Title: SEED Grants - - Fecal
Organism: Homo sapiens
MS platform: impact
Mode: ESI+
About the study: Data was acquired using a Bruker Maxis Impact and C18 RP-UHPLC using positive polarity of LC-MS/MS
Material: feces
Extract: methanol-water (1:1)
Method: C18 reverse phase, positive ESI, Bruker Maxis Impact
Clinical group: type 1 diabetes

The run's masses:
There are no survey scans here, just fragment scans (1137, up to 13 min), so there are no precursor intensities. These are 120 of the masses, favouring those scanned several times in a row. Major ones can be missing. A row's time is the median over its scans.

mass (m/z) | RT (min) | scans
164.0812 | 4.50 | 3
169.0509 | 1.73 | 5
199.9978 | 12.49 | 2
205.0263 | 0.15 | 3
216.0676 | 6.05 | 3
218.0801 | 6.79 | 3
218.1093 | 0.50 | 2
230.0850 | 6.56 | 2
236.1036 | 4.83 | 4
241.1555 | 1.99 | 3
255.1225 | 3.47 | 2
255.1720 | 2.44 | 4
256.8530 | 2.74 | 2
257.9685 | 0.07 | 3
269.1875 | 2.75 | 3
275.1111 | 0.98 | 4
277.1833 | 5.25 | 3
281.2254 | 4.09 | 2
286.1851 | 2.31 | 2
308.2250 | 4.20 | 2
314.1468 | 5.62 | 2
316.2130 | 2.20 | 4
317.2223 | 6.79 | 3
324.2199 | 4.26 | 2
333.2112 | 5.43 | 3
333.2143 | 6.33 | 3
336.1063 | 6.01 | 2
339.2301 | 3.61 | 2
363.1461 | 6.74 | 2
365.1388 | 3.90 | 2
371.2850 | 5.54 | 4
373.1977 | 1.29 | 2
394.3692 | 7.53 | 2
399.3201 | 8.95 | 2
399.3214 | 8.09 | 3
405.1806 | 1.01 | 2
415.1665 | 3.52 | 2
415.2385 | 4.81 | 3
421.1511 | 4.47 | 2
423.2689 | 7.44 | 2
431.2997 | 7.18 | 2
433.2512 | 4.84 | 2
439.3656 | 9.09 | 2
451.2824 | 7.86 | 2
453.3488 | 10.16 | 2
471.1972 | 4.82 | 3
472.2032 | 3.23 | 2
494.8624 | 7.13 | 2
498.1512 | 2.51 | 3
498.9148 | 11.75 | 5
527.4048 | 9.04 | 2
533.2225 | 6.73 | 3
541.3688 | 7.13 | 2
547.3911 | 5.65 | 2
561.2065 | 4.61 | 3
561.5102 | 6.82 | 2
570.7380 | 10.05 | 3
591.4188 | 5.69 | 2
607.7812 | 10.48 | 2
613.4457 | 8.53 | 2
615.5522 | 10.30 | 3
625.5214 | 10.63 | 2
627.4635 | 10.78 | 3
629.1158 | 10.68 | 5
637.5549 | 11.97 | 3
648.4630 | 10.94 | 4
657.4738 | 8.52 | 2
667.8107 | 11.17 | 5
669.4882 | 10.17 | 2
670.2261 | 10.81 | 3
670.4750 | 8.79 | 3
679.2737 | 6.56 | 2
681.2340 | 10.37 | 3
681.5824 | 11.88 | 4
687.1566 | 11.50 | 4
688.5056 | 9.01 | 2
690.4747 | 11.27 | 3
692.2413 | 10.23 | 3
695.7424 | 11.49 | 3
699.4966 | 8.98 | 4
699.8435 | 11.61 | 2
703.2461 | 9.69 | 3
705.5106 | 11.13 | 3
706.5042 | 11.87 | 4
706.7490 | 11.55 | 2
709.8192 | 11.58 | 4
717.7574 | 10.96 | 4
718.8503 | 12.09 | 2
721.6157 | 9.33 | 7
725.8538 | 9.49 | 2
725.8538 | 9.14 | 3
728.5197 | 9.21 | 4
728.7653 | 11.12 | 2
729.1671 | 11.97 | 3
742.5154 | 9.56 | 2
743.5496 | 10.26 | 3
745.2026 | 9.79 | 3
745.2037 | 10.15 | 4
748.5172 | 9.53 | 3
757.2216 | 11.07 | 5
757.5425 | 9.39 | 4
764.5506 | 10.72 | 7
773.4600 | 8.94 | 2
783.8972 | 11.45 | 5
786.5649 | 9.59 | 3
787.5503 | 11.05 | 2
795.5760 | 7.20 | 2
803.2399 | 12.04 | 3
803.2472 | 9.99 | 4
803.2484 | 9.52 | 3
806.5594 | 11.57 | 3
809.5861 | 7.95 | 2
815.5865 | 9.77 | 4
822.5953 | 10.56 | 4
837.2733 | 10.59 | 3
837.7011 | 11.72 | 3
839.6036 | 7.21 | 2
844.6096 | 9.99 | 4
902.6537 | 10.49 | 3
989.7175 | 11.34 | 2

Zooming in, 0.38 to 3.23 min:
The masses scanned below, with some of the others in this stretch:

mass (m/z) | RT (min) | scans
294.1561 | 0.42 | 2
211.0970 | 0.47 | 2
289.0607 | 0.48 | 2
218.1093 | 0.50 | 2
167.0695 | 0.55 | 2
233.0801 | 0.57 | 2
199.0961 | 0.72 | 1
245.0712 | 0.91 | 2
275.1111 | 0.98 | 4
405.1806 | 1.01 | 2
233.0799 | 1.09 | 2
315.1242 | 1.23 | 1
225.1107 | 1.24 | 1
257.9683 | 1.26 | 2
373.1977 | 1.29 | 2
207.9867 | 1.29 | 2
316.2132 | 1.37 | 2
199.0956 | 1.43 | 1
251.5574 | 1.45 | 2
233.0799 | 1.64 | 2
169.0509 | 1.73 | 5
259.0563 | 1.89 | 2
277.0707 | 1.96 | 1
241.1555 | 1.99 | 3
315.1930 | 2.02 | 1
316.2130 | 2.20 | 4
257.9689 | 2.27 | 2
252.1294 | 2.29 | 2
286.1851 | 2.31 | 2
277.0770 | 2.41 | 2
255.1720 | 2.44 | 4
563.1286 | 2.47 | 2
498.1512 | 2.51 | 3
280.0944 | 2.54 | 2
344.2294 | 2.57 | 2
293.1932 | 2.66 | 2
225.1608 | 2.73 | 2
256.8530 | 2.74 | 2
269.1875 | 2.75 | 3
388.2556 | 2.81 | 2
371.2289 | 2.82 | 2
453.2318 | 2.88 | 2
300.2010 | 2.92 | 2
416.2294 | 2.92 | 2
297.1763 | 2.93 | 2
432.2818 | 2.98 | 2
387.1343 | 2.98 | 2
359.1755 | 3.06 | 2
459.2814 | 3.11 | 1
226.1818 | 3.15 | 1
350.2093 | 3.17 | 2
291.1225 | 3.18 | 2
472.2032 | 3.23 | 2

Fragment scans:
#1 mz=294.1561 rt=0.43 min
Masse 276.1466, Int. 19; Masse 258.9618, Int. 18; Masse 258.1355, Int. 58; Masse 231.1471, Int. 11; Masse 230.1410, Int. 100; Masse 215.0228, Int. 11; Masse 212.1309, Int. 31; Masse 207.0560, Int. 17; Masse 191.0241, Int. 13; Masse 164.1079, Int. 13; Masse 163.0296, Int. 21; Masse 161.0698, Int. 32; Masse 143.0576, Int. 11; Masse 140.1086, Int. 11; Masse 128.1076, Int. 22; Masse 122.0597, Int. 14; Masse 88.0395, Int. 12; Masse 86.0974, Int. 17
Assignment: Ion C12H24NO7+, likely [M+H]+ of C12H23NO7; structure open.
Peak assignments: 276.1466 = C12H22NO6+ (loss of H2O); 258.1355 = C12H20NO5+ (loss of 2 H2O); 230.1410 = C11H20NO4+ (loss of CH2O2 + H2O); 212.1309 = C11H18NO3+; 164.1079 = C10H14NO+; 140.1086 = C8H14NO+ (loss of C4H10O6); 128.1076 = C7H14NO+ (loss of C5H10O6); 122.0597 = C7H8NO+; 88.0395 = C3H6NO2+; 86.0974 = C5H12N+

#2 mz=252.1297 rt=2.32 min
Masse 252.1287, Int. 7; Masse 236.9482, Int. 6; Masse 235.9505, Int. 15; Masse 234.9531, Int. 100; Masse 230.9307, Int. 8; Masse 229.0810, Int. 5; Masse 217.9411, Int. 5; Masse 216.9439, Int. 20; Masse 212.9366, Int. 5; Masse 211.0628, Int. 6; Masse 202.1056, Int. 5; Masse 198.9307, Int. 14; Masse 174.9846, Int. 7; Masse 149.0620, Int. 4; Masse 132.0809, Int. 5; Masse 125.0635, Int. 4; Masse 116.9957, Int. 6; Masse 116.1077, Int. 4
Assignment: Likely inorganic or metal-containing ion.

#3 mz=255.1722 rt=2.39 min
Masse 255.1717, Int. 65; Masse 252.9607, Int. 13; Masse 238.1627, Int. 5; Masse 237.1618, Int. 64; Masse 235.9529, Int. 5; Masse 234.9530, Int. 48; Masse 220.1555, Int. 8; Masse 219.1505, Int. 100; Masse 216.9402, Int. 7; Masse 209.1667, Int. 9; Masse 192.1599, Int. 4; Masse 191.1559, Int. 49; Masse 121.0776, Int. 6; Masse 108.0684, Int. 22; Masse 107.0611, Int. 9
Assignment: Ion C13H23N2O3+, likely [M+H]+ of C13H22N2O3; structure open.
Peak assignments: 255.1717 = C13H23N2O3+ precursor; 237.1618 = C13H21N2O2+ (loss of H2O); 219.1505 = C13H19N2O+ (loss of 2 H2O); 209.1667 = C12H21N2O+ (loss of CH2O2); 191.1559 = C12H19N2+ (loss of CH2O2 + H2O); 121.0776 = C7H9N2+ (loss of C6H14O3); 107.0611 = C6H7N2+ (loss of C7H16O3)

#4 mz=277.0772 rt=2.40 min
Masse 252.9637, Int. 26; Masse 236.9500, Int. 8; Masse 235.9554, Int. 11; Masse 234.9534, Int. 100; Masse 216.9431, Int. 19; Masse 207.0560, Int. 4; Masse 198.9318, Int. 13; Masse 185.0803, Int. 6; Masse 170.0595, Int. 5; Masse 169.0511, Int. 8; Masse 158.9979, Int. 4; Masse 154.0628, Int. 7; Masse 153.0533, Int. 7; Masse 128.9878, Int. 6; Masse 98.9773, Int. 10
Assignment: Ion formula probably C12H13N4O2S+. A better scan would help confirm this. Some main peaks are unassigned, so the spectrum may be mixed.

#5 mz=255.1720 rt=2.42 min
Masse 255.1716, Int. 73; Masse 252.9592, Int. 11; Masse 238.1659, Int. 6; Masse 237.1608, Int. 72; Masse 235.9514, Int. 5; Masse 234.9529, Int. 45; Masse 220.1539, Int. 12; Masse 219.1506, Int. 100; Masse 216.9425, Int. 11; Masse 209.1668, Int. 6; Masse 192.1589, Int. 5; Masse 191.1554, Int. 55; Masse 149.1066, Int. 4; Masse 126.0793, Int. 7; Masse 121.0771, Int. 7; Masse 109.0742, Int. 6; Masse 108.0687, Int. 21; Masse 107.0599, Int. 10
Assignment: Ion C13H23N2O3+, likely [M+H]+ of C13H22N2O3; structure open.
Peak assignments: 255.1716 = C13H23N2O3+ precursor; 237.1608 = C13H21N2O2+ (loss of H2O); 219.1506 = C13H19N2O+ (loss of 2 H2O); 209.1668 = C12H21N2O+ (loss of CH2O2); 191.1554 = C12H19N2+ (loss of CH2O2 + H2O); 149.1066 = C9H13N2+ (loss of C4H10O3); 121.0771 = C7H9N2+ (loss of C6H14O3); 107.0599 = C6H7N2+ (loss of C7H16O3)

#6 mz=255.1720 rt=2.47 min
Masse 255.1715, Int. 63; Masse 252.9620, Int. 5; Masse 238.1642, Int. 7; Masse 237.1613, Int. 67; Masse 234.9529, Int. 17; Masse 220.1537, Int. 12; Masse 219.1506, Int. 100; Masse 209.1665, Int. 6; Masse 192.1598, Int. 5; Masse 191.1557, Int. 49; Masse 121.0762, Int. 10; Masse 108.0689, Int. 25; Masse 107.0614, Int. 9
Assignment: The ion is C13H23N2O3+.
Peak assignments: 255.1715 = C13H23N2O3+ precursor; 237.1613 = C13H21N2O2+ (loss of H2O); 219.1506 = C13H19N2O+ (loss of 2 H2O); 209.1665 = C12H21N2O+ (loss of CH2O2); 191.1557 = C12H19N2+ (loss of CH2O2 + H2O); 121.0762 = C7H9N2+ (loss of C6H14O3); 107.0614 = C6H7N2+ (loss of C7H16O3)
Chance of each structure for C13H22N2O3 [M+H]+: 0.11 O=C(O)CCCCCCCCC(O)c1cnc[nH]1 (in silico); 0.89 something else

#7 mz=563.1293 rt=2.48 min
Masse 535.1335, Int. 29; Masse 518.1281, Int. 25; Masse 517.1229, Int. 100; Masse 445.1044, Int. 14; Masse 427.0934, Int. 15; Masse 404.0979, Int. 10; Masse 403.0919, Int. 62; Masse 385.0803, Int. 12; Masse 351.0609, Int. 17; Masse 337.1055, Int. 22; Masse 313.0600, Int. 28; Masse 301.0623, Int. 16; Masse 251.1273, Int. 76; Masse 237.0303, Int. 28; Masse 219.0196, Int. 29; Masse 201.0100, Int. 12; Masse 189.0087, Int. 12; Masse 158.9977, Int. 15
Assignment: Losses from the precursor: CO to 535.1335, CH2O2 to 517.1229. No confident formula. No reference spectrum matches.

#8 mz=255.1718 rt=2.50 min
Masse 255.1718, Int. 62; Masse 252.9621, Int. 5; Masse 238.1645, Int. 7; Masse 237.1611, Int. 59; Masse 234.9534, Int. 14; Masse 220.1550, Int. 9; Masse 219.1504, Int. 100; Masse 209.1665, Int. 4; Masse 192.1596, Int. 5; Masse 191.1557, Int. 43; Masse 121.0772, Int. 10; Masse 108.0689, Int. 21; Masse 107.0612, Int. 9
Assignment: The ion is C13H23N2O3+.
Peak assignments: 255.1718 = C13H23N2O3+ precursor; 237.1611 = C13H21N2O2+ (loss of H2O); 219.1504 = C13H19N2O+ (loss of 2 H2O); 209.1665 = C12H21N2O+ (loss of CH2O2); 191.1557 = C12H19N2+ (loss of CH2O2 + H2O); 121.0772 = C7H9N2+ (loss of C6H14O3); 107.0612 = C6H7N2+ (loss of C7H16O3)
Chance of each structure for C13H22N2O3 [M+H]+: 0.11 O=C(O)CCCCCCCCC(O)c1cnc[nH]1 (in silico); 0.89 something else

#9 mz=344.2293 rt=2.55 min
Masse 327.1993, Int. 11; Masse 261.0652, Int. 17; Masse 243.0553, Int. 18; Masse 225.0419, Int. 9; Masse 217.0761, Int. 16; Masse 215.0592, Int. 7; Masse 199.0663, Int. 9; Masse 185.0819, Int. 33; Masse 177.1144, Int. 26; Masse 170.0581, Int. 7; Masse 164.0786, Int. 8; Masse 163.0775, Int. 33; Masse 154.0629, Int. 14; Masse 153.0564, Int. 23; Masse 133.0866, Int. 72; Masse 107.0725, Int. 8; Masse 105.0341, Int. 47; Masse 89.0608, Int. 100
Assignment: [M+NH4]+ of C14H30O8, probably heptaethylene glycol, OCCOCCOCCOCCOCCOCCOCCO.
Peak assignments: 327.1993 = C14H31O8+ (loss of NH3); 185.0819 = C9H13O4+; 177.1144 = C8H17O4+; 163.0775 = C10H11O2+; 153.0564 = C8H9O3+; 133.0866 = C6H13O3+; 105.0341 = C7H5O+; 89.0608 = C4H9O2+
Chance of each structure for C14H30O8 [M+NH4]+: 0.73 heptaethylene glycol, OCCOCCOCCOCCOCCOCCOCCO; 0.27 something else

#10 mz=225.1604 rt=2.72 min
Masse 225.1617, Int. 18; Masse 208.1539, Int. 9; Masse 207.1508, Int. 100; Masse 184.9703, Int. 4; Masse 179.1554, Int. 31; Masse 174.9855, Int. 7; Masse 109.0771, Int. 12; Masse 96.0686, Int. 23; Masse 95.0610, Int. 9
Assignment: Ion C12H21N2O2+, likely [M+H]+ of C12H20N2O2; structure open.
Peak assignments: 225.1617 = C12H21N2O2+ precursor; 207.1508 = C12H19N2O+ (loss of H2O); 179.1554 = C11H19N2+ (loss of CH2O2); 109.0771 = C6H9N2+ (loss of C6H12O2); 95.0610 = C5H7N2+ (loss of C7H14O2)
Chance of each structure for C12H20N2O2 [M+H]+: 0.15 8-(1-methylimidazol-2-yl)octanoic acid, Cn1ccnc1CCCCCCCC(=O)O; 0.85 something else

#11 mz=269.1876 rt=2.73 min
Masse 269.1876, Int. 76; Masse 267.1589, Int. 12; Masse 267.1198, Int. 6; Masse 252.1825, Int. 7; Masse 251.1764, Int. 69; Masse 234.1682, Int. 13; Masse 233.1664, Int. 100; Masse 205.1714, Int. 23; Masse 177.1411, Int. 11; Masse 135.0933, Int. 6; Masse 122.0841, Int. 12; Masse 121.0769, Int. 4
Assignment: Losses from the precursor: H2O to 251.1764, 2 H2O to 233.1664, CH2O2 + H2O to 205.1714. Ranked ion formulas (unconfirmed): C14H25N2O3+, score 0.55. Top candidate: [M+H]+ of C14H24N2O3. Assuming C14H25N2O3+: peaks explained: 251.1764 C14H23N2O2+, 233.1664 C14H21N2O+, 205.1714 C13H21N2+, 177.1411 C11H17N2+, 135.0933 C8H11N2+, 121.0769 C7H9N2+. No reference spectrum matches.

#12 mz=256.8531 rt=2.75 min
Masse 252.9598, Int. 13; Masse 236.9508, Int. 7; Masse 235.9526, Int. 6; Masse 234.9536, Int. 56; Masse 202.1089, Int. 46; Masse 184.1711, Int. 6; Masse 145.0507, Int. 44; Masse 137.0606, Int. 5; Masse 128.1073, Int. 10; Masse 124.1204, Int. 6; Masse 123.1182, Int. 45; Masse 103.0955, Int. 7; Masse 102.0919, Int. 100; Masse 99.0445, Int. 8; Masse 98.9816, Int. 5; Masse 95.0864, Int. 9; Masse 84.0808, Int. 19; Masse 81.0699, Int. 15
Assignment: No confident formula. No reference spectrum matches.

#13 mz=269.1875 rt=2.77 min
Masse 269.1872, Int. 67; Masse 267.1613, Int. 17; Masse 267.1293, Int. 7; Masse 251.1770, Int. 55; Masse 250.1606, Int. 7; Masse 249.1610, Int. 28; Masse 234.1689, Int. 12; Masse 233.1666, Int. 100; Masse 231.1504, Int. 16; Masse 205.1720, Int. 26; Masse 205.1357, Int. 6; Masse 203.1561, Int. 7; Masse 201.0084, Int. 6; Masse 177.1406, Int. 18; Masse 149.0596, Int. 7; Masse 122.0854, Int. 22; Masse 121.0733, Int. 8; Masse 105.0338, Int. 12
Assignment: Ion formula probably C14H25N2O3+.
Peak assignments: 269.1872 = C14H25N2O3+ precursor; 251.1770 = C14H23N2O2+ (loss of H2O); 233.1666 = C14H21N2O+ (loss of 2 H2O); 205.1720 = C13H21N2+ (loss of CH2O2 + H2O); 205.1357 = C12H17N2O+; 203.1561 = C13H19N2+; 177.1406 = C11H17N2+ (loss of C3H8O3); 105.0338 = C7H5O+

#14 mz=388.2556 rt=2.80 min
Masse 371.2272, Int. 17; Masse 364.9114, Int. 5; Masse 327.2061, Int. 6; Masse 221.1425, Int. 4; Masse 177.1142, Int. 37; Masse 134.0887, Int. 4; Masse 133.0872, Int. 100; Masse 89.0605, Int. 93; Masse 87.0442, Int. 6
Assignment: [M+NH4]+ of C16H34O9, probably Octaethylene glycol, OCCOCCOCCOCCOCCOCCOCCOCCO.
Peak assignments: 371.2272 = C16H35O9+ (loss of NH3); 177.1142 = C8H17O4+; 133.0872 = C6H13O3+; 89.0605 = C4H9O2+; 87.0442 = C4H7O2+
Chance of each structure for C16H34O9 [M+NH4]+: 0.88 Octaethylene glycol, OCCOCCOCCOCCOCCOCCOCCOCCO; 0.12 something else

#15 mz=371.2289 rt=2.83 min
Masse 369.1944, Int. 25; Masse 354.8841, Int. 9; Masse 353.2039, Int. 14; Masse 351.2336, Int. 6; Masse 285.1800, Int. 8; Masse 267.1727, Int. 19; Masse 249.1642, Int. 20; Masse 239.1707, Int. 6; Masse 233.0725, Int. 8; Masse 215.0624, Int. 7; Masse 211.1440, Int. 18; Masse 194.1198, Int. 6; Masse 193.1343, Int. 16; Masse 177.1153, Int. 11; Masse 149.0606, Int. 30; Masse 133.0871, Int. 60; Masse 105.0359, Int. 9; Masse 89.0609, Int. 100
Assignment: Comes out with scan 14, and together they fit one molecule, C16H34O9, as [M+NH4]+ there and [M+H]+ here. Tentatively Octaethylene glycol, OCCOCCOCCOCCOCCOCCOCCOCCO (C16H34O9, [M+H]+). A better scan would help confirm this.
Peak assignments: 149.0606 = C9H9O2+; 133.0871 = C6H13O3+; 89.0609 = C4H9O2+
Chance of each structure for C16H34O9 [M+H]+: 0.64 Octaethylene glycol, OCCOCCOCCOCCOCCOCCOCCOCCO; 0.36 something else

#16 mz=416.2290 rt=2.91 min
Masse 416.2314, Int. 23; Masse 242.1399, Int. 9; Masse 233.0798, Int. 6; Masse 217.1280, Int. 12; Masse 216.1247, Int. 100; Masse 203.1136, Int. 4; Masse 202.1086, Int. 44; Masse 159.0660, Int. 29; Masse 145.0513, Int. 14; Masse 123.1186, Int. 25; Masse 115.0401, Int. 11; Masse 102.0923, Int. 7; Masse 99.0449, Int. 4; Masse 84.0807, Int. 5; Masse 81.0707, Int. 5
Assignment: Ion C20H34NO8+, likely [M+H]+ of C20H33NO8; structure open.
Peak assignments: 416.2314 = C20H34NO8+ precursor; 242.1399 = C12H20NO4+ (loss of C8H14O4); 216.1247 = C10H18NO4+; 202.1086 = C9H16NO4+; 159.0660 = C7H11O4+; 145.0513 = C6H9O4+; 123.1186 = C9H15+; 115.0401 = C5H7O3+; 102.0923 = C5H12NO+; 99.0449 = C5H7O2+; 84.0807 = C5H10N+; 81.0707 = C6H9+
Chance of each structure for C20H33NO8 [M+H]+: 0.17 COC(=O)CCC(=O)OCCN1C(C)(C)CC(OC(=O)CCC(=O)O)CC1(C)C (in silico); 0.83 something else

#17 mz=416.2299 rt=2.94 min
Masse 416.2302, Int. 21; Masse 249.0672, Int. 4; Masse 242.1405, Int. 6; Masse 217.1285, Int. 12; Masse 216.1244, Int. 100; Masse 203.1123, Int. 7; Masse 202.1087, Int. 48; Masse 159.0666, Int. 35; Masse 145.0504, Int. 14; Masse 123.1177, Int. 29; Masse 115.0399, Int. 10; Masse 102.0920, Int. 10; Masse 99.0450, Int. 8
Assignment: Ion C20H34NO8+, likely [M+H]+ of C20H33NO8; structure open.
Peak assignments: 416.2302 = C20H34NO8+ precursor; 242.1405 = C12H20NO4+ (loss of C8H14O4); 216.1244 = C10H18NO4+; 202.1087 = C9H16NO4+; 159.0666 = C7H11O4+; 145.0504 = C6H9O4+; 123.1177 = C9H15+; 115.0399 = C5H7O3+; 102.0920 = C5H12NO+; 99.0450 = C5H7O2+
Chance of each structure for C20H33NO8 [M+H]+: 0.17 COC(=O)CCC(=O)OCCN1C(C)(C)CC(OC(=O)CCC(=O)O)CC1(C)C (in silico); 0.83 something else

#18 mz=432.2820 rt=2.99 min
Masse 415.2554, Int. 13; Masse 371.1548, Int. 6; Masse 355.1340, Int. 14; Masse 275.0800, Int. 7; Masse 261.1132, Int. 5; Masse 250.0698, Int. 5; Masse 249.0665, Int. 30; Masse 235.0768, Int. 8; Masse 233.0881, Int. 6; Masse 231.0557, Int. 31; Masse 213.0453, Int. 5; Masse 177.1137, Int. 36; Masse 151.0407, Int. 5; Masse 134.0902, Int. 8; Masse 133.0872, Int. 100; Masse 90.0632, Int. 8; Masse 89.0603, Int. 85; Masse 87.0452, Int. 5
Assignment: [M+NH4]+ of C18H38O10, probably Nonaethylene glycol, OCCOCCOCCOCCOCCOCCOCCOCCOCCO.
Peak assignments: 415.2554 = C18H39O10+ (loss of NH3); 177.1137 = C8H17O4+; 151.0407 = C8H7O3+; 133.0872 = C6H13O3+; 89.0603 = C4H9O2+; 87.0452 = C4H7O2+
Chance of each structure for C18H38O10 [M+NH4]+: 0.85 Nonaethylene glycol, OCCOCCOCCOCCOCCOCCOCCOCCOCCO; 0.15 something else

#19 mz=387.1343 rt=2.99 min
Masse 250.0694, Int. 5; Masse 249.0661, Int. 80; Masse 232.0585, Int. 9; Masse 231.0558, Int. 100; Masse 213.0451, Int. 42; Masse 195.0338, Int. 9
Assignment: Ranked ion formulas (unconfirmed): C15H23N4O6S+, score 0.09; C20H20FN2O5+, score 0.09. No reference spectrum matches.

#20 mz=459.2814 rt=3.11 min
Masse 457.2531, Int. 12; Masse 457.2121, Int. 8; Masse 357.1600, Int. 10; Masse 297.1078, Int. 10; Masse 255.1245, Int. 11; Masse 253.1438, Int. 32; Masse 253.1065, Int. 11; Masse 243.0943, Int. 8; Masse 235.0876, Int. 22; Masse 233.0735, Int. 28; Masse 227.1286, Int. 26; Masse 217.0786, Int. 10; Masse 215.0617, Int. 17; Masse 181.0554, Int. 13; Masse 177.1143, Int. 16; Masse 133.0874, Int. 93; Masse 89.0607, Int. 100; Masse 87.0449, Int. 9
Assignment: [M+H]+ of C20H42O11, probably decaethylene glycol, OCCOCCOCCOCCOCCOCCOCCOCCOCCOCCO. A better scan would help confirm this.
Peak assignments: 227.1286 = C12H19O4+; 177.1143 = C8H17O4+; 133.0874 = C6H13O3+; 89.0607 = C4H9O2+; 87.0449 = C4H7O2+
Chance of each structure for C20H42O11 [M+H]+: 0.78 decaethylene glycol, OCCOCCOCCOCCOCCOCCOCCOCCOCCOCCO; 0.22 something else

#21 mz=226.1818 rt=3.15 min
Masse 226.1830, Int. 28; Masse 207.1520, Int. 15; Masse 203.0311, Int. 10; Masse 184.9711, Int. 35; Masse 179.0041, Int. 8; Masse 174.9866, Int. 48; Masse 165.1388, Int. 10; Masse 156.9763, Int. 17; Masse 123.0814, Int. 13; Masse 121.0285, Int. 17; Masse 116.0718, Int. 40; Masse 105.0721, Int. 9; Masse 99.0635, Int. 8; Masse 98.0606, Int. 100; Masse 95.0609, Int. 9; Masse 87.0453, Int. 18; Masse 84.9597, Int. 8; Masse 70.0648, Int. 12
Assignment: Ion C13H24NO2+, likely [M+H]+ of C13H23NO2; structure open. A better scan would help confirm this.
Peak assignments: 226.1830 = C13H24NO2+ precursor; 123.0814 = C8H11O+ (loss of C5H13NO); 116.0718 = C5H10NO2+ (loss of C8H14); 98.0606 = C5H8NO+ (loss of C8H16O); 87.0453 = C4H7O2+ (loss of C9H17N); 70.0648 = C4H8N+ (loss of C9H16O2)
Chance of each structure for C13H23NO2 [M+H]+: 0.10 CC(C)(C)C1=CCN(CCCC(=O)O)CC1 (in silico); 0.90 something else

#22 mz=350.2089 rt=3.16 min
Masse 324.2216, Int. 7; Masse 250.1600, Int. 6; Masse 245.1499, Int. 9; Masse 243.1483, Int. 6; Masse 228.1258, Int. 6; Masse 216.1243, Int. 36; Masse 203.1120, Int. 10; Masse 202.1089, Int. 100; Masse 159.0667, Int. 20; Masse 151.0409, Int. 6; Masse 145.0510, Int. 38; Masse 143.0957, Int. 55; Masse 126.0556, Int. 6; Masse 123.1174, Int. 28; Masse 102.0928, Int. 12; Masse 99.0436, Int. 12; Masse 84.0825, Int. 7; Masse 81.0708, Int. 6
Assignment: Low-mass fragments fit 84.0825 C5H10N+, 81.0708 C6H9+. Ranked ion formulas (unconfirmed): C16H33NO5P+, score 0.32; C18H28N3O4+, score 0.19. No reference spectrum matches.

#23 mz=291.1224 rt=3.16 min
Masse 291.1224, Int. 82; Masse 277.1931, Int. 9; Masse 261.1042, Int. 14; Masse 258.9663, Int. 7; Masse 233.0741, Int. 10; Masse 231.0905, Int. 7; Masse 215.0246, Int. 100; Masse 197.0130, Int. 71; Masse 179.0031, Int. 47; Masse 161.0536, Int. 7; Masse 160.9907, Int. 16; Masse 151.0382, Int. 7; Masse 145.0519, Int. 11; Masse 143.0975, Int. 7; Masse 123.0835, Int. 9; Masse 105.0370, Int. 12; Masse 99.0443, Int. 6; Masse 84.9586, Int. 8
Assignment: Ion formula probably C14H20NaO5+. A better scan would help confirm this. Some main peaks are unassigned, so the spectrum may be mixed.

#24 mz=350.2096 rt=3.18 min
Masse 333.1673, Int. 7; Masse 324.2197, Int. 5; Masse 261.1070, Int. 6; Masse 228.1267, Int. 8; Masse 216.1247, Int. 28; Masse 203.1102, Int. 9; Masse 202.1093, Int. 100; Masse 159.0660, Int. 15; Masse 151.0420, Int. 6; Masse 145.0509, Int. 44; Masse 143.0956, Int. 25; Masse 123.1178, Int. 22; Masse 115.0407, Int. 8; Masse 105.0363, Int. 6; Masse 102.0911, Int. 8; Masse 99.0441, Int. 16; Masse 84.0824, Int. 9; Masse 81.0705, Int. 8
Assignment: Ion formula probably C18H28N3O4+. The call may need more than this one scan.
Peak assignments: 216.1247 = C10H18NO4+ (loss of C8H10N2); 202.1093 = C9H16NO4+ (loss of C9H12N2); 159.0660 = C7H11O4+ (loss of C11H17N3); 145.0509 = C6H9O4+; 123.1178 = C9H15+; 115.0407 = C5H7O3+; 102.0911 = C5H12NO+; 99.0441 = C5H7O2+; 84.0824 = C5H10N+; 81.0705 = C6H9+

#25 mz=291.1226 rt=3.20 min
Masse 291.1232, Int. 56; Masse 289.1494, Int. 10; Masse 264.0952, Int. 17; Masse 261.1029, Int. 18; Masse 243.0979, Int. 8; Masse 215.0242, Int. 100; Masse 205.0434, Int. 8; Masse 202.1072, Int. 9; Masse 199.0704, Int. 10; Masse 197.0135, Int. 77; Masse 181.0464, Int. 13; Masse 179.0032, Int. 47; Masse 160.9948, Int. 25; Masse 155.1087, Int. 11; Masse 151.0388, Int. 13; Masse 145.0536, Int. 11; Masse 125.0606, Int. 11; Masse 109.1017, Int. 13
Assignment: Ion formula probably C14H20NaO5+. A better scan would help confirm this. Some main peaks are unassigned, so the spectrum may be mixed.

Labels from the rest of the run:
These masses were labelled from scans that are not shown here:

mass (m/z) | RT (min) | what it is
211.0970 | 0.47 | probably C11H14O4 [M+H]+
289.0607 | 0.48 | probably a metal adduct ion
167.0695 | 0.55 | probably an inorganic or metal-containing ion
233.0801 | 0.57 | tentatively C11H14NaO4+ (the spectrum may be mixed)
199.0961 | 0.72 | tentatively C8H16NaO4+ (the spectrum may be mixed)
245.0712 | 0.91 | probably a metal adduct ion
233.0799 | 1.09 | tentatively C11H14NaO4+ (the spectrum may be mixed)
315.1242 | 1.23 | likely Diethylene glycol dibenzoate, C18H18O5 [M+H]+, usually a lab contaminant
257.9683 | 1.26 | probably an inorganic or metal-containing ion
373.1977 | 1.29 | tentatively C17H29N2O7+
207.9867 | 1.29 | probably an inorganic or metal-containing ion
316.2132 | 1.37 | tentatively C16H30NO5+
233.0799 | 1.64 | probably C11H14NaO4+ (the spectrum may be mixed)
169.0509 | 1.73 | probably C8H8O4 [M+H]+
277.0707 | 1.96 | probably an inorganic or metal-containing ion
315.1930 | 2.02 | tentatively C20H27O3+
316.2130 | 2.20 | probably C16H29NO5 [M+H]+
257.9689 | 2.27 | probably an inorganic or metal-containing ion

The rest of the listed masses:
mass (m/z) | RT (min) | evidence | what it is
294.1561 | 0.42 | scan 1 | probably C12H23NO7 [M+H]+
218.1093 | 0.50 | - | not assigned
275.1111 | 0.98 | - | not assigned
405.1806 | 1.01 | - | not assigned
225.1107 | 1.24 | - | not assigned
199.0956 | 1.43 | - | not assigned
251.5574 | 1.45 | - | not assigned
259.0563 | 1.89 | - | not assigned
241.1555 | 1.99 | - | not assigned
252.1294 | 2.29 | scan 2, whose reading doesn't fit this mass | not assigned
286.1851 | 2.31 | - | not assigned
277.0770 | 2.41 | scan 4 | tentatively C12H13N4O2S+ (the spectrum may be mixed)
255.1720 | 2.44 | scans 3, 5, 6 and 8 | probably C13H22N2O3 [M+H]+
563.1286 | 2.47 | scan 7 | not assigned
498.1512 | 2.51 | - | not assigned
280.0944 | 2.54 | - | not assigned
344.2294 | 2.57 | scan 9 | likely heptaethylene glycol, C14H30O8 [M+NH4]+, usually a lab contaminant
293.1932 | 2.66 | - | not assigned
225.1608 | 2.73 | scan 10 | probably C12H20N2O2 [M+H]+
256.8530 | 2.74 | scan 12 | not assigned
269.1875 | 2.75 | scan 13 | tentatively C14H25N2O3+
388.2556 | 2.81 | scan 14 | likely Octaethylene glycol, C16H34O9 [M+NH4]+, usually a lab contaminant
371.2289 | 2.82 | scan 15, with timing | probably [M+H]+ of the molecule that gives 388.2556 (likely Octaethylene glycol), usually a lab contaminant
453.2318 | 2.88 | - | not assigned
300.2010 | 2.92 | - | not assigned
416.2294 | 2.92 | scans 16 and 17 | probably C20H33NO8 [M+H]+
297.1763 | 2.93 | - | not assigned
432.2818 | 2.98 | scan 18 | likely Nonaethylene glycol, C18H38O10 [M+NH4]+, usually a lab contaminant
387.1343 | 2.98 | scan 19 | not assigned
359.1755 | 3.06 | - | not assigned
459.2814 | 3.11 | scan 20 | likely decaethylene glycol, C20H42O11 [M+H]+, usually a lab contaminant
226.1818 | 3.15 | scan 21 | probably C13H23NO2 [M+H]+
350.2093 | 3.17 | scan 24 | tentatively C18H28N3O4+
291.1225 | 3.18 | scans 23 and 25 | tentatively C14H20NaO5+ (the spectrum may be mixed)
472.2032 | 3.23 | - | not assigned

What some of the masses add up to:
- At 2.81 min, 2 masses probably come from one molecule, likely Octaethylene glycol (C16H34O9), usually a lab contaminant: 388.2556 [M+NH4]+ and 371.2289 [M+H]+.